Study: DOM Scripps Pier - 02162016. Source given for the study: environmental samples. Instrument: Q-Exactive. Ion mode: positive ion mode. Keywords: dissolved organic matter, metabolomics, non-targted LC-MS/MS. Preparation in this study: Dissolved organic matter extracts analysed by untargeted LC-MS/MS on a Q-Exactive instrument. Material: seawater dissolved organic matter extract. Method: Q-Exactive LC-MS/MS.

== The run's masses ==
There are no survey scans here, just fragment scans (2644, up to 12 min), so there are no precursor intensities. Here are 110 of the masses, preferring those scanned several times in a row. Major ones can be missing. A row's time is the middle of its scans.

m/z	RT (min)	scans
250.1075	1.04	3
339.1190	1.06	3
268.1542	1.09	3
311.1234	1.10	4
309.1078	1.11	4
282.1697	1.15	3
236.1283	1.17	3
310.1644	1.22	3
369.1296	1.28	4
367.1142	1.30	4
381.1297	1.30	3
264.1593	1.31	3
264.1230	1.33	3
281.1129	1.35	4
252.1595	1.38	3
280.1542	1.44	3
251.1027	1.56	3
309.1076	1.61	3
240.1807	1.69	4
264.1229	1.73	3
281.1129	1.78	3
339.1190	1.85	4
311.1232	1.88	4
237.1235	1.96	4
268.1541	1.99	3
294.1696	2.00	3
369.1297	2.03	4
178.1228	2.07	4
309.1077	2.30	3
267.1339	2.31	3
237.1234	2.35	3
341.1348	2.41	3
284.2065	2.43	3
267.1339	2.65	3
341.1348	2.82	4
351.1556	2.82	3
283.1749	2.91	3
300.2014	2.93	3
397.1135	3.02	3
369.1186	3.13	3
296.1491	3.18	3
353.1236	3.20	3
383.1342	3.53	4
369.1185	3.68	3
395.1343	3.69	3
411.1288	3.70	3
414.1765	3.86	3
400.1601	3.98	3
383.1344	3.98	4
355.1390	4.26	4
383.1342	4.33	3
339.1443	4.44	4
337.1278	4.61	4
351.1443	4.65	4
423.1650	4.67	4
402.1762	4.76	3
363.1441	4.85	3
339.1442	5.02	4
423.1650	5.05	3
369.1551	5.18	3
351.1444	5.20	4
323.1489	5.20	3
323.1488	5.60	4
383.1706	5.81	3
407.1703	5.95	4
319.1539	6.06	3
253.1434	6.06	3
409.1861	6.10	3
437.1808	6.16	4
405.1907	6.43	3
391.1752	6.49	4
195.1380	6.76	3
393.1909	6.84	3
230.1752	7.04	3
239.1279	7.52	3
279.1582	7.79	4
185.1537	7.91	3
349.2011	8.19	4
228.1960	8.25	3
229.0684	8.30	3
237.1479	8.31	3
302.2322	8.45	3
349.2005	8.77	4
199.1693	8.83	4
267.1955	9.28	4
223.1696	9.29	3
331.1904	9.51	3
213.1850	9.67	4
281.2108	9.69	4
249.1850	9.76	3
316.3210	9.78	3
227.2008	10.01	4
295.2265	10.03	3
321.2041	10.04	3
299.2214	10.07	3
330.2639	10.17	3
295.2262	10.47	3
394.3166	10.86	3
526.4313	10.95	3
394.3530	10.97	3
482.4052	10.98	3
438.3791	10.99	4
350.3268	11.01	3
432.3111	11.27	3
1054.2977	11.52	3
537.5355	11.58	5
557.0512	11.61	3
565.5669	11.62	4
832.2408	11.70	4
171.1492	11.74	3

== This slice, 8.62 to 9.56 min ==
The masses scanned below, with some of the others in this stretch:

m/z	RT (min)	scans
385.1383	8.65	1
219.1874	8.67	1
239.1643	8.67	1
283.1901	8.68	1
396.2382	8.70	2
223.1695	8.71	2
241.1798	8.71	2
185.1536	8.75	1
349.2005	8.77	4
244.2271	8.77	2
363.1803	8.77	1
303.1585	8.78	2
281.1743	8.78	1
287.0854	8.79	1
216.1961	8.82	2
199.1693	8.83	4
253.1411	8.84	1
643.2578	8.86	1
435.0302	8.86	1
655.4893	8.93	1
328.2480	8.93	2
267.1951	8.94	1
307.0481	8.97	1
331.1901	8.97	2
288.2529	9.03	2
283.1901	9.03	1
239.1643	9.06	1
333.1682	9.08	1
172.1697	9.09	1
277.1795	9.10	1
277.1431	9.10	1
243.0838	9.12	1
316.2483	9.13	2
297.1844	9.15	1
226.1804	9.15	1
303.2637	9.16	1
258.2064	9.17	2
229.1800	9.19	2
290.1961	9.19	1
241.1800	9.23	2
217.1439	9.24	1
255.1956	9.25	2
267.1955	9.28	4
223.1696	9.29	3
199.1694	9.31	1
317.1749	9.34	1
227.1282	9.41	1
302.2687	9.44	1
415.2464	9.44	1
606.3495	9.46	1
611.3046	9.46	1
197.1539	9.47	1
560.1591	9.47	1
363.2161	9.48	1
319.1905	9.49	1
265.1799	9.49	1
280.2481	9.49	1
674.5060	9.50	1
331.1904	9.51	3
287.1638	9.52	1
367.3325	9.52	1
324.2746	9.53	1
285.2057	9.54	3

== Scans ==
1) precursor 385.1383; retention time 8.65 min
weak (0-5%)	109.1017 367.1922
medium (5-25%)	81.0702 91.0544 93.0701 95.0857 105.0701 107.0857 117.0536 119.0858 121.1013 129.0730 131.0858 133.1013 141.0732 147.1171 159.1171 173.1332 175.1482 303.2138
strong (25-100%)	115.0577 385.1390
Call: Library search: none. No confident formula. By mass alone: 133.1013 C10H13+, 131.0858 C10H11+, 119.0858 C9H11+, 93.0701 C7H9+, 81.0702 C6H9+.

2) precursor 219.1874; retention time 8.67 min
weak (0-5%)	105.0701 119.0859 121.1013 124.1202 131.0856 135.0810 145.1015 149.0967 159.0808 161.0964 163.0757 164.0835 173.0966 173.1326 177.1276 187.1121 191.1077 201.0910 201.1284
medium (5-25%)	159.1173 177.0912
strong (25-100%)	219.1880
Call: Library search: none. No confident formula. By mass alone: 173.1326 C13H17+, 159.1173 C12H15+, 145.1015 C11H13+, 131.0856 C10H11+, 121.1013 C9H13+.

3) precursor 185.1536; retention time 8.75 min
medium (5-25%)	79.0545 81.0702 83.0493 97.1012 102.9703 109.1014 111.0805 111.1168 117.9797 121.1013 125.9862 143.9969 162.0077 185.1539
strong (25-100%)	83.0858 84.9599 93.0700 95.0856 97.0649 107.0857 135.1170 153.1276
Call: Ion C11H21O2+, likely [M+H]+ of C11H20O2; structure open.

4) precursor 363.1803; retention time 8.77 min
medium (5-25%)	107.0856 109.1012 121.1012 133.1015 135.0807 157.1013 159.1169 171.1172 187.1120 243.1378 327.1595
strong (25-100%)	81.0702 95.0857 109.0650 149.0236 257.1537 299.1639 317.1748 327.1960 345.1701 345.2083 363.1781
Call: Ion C20H27O6+, likely [M+H]+ of C20H26O6; structure open.

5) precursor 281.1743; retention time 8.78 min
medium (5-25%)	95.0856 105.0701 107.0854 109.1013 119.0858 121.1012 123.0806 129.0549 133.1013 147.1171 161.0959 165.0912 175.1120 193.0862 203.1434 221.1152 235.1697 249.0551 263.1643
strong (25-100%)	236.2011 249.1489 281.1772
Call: Ion formula C16H25O4+; adduct and structure open.

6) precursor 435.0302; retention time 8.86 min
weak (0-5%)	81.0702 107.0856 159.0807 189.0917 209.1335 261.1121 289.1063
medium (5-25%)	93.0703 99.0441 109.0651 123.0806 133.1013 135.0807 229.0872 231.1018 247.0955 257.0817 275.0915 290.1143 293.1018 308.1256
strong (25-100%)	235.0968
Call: Likely metal adduct ion.

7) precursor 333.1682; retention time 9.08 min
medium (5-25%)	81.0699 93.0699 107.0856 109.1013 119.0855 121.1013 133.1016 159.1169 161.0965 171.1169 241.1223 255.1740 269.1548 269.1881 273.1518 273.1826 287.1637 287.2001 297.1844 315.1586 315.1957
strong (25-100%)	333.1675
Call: Ion C17H26NaO5+, likely [M+Na]+ of C17H26O5; structure open. This ion alone may not settle the call.

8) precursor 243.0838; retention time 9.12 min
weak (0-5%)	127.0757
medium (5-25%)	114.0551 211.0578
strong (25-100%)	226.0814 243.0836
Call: Ion C15H15OS+, likely [M+H]+ of C15H14OS; structure open.
Ranked candidates for C15H14OS [M+H]+: 9,9-dimethylthioxanthene 10-oxide, CC1(C)c2ccccc2S(=O)c2ccccc21 10% | 2,7-dimethyl-9H-thioxanthene 10-oxide, Cc1ccc2c(c1)Cc1cc(C)ccc1S2=O 7% | 2-ethyl-8-methyldibenzothiophene 5-oxide, CCc1ccc2c(c1)-c1cc(C)ccc1S2=O 4% | 1,2-dimethyl-9H-thioxanthene 10-oxide, Cc1ccc2c(c1C)Cc1ccccc1S2=O 4% | other 75%

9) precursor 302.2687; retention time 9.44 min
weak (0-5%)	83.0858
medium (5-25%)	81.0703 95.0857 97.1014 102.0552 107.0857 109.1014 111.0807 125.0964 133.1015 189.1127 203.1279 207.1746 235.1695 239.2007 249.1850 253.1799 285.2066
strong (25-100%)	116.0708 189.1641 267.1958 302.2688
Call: Tentatively CCCCCCCCCCCCCNC(C(=O)O)C(C)O or a related isomer (C17H35NO3, [M+H]+).

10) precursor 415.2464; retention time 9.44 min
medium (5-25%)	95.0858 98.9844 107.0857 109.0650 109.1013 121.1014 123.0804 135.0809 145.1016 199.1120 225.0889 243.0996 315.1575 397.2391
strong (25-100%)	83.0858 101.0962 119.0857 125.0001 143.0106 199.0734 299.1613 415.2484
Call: Assigned product ions: 299.1613 C12H28O6P+, 199.0734 C6H16O5P+, 119.0857 C9H11+. [M+H]+ of C18H39O8P; probably bis(2-butoxyethyl) 2-(3-hydroxybutoxy)ethyl phosphate, CCCCOCCOP(=O)(OCCOCCCC)OCCOCCC(C)O or a near isomer. Class: Organic phosphoric acids and derivatives.

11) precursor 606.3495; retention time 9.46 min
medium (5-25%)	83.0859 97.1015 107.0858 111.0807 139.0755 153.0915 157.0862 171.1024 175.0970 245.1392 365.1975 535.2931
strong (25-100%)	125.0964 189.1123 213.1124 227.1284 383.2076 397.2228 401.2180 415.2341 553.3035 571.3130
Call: Tentative composition C29H52NO12+.

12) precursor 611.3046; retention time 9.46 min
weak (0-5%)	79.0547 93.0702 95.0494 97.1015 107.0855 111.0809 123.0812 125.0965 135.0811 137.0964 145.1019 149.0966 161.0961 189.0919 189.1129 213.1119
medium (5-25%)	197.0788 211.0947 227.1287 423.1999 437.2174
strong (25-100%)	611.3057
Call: Tentative composition C29H48NaO12+.

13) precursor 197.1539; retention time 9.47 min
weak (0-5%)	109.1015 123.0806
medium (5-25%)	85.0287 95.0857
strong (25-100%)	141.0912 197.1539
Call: Ion formula C12H21O2+; adduct and structure open.

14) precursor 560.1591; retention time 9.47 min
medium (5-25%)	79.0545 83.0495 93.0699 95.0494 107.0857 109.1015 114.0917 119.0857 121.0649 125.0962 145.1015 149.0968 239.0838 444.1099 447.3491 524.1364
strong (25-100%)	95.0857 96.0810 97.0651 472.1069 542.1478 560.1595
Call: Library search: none. Ranked ion formulas (unconfirmed): C27H30NO10S+ 0.81. Losses from the precursor: H2O to 542.1478. By mass alone: 97.0651 C6H9O+, 96.0810 C6H10N+, 95.0857 C7H11+, 95.0494 C6H7O+, 79.0545 C6H7+.

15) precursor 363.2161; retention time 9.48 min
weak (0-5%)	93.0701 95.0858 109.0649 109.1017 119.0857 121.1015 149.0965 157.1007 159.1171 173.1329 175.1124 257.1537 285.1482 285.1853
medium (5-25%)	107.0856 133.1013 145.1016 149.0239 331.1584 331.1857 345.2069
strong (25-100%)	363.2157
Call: Fragments: 345.2069 C21H29O4+, 149.0239 C8H5O3+, 133.1013 C10H13+, 107.0856 C8H11+. Tentative composition C21H31O5+.

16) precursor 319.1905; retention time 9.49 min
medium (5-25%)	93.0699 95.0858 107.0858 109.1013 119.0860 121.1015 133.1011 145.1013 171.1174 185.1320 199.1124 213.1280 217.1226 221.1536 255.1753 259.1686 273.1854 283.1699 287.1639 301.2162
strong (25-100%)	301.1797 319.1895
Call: Assigned product ions: 301.1797 C19H25O3+, 273.1854 C18H25O2+, 107.0858 C8H11+. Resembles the [M+H]+ spectrum of parthenolide (C=C1C(=O)OC2C1CCC(C)=CCCC1(C)OC21, m/z 249.1485); the precursor differs by +C4H6O. Ion C19H27O4+, neutral C19H26O4. The scaffold is a hypothesis.

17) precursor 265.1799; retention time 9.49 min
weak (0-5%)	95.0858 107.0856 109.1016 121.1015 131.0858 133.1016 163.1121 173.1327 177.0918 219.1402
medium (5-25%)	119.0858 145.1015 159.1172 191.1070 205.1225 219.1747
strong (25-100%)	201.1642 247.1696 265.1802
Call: Fragment formulas: 247.1696 C16H23O2+, 201.1642 C15H21+, 159.1172 C12H15+. Ion C16H25O3+, likely [M+H]+ of C16H24O3; structure open.

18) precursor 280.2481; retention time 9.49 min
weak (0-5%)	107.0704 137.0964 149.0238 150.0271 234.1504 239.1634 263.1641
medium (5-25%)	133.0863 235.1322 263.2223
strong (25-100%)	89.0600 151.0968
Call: Ion C14H34NO4+, likely [M+NH4]+ of C14H30O4; structure open. Class: Organooxygen compounds.
Ranked candidates for C14H30O4 [M+NH4]+: 2-[2-(2-octoxyethoxy)ethoxy]ethanol, CCCCCCCCOCCOCCOCCO 43% | other 57%

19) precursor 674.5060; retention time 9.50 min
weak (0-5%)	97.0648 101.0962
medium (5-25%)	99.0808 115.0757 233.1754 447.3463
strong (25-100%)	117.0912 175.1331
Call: [M+NH4]+ of C33H68O12, probably PPG (11), CC(O)COC(C)COC(C)COC(C)COC(C)COC(C)COC(C)COC(C)COC(C)COC(C)COC(C)CO. Class: Organooxygen compounds.
Ranked candidates for C33H68O12 [M+NH4]+: PPG (11), CC(O)COC(C)COC(C)COC(C)COC(C)COC(C)COC(C)COC(C)COC(C)COC(C)COC(C)CO 71% | other 29%

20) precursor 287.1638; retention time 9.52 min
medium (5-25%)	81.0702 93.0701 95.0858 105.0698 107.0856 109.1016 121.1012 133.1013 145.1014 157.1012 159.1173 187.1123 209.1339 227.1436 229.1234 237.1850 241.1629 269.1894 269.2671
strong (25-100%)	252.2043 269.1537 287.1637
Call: Ion formula C18H23O3+; adduct and structure open.

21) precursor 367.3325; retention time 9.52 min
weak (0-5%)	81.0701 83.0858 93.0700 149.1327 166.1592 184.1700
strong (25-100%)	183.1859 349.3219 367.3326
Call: Ion formula C22H43N2O2+; adduct and structure open. Class: Lactams.

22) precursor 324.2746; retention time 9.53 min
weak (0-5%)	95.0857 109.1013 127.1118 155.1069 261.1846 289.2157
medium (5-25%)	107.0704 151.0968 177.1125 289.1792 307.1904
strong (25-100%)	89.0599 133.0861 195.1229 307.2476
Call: [M+NH4]+ of C16H34O5, probably CCCCCCCCOCCOCCOCCOCCO. Class: Organooxygen compounds.
Ranked candidates for C16H34O5 [M+NH4]+: CCCCCCCCOCCOCCOCCOCCO 71% | other 29%

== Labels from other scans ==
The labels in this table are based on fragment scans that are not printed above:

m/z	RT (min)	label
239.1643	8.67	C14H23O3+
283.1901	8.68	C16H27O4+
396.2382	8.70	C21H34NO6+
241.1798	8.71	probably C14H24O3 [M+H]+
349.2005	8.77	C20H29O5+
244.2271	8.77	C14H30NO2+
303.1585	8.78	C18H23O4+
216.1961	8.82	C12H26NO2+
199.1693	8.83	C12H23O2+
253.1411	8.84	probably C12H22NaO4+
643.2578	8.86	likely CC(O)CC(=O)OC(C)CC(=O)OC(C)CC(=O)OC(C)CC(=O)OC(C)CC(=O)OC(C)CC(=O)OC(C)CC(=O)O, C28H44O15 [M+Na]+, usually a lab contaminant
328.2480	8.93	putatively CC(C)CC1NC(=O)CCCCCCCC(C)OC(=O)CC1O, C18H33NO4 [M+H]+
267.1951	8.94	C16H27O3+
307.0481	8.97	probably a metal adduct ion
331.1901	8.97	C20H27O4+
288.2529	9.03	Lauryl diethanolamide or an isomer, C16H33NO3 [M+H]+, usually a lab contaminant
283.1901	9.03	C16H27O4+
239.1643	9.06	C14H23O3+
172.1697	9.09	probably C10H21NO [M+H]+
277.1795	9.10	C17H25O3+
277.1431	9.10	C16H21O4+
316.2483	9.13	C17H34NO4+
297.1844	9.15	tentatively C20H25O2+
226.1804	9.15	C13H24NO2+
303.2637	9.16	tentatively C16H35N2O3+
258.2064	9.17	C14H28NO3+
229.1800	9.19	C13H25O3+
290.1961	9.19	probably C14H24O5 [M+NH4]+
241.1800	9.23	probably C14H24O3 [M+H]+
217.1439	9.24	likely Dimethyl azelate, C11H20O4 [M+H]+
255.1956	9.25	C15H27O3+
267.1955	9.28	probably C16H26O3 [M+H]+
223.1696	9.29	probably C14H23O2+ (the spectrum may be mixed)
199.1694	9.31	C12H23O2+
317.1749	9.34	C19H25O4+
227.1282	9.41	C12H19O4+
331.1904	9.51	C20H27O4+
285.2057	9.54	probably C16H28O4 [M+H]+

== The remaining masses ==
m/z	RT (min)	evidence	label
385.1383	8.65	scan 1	unlabelled
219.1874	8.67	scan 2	unlabelled
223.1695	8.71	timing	probably [M+H-H2O]+ of the molecule that gives 241.1798 (C14H24O3)
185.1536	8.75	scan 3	probably C11H20O2 [M+H]+
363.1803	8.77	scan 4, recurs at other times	probably C20H26O6 [M+H]+ (perhaps background, or a peak's tail)
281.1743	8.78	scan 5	C16H25O4+
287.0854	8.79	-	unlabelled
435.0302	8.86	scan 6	probably a metal adduct ion
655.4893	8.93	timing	probably [2M+H]+ of the molecule that gives 328.2480 (putatively CC(C)CC1NC(=O)CCCCCCCC(C)OC(=O)CC1O)
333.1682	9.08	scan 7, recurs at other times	probably C17H26O5 [M+Na]+ (perhaps background, or a peak's tail)
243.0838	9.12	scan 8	probably C15H14OS [M+H]+
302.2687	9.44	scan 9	tentatively CCCCCCCCCCCCCNC(C(=O)O)C(C)O or an isomer, C17H35NO3 [M+H]+
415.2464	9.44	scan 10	likely bis(2-butoxyethyl) 2-(3-hydroxybutoxy)ethyl phosphate or an isomer, C18H39O8P [M+H]+, usually a lab contaminant
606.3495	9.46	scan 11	tentatively C29H52NO12+
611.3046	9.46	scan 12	tentatively C29H48NaO12+
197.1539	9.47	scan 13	C12H21O2+
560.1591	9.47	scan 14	unlabelled
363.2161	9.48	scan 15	tentatively C21H31O5+
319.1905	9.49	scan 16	probably C19H26O4 [M+H]+
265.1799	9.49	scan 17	probably C16H24O3 [M+H]+
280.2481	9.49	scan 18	probably C14H30O4 [M+NH4]+
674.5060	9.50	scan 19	likely PPG (11), C33H68O12 [M+NH4]+, usually a lab contaminant
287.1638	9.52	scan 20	C18H23O3+
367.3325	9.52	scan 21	C22H43N2O2+
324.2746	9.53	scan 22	likely CCCCCCCCOCCOCCOCCOCCO, C16H34O5 [M+NH4]+, usually a lab contaminant

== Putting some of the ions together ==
- At 8.71 min, 2 masses probably come from one molecule, C14H24O3: 241.1798 [M+H]+ and 223.1695 [M+H-H2O]+.
- At 8.93 min, 2 masses probably come from one molecule, putatively CC(C)CC1NC(=O)CCCCCCCC(C)OC(=O)CC1O (C18H33NO4): 328.2480 [M+H]+ and 655.4893 [2M+H]+.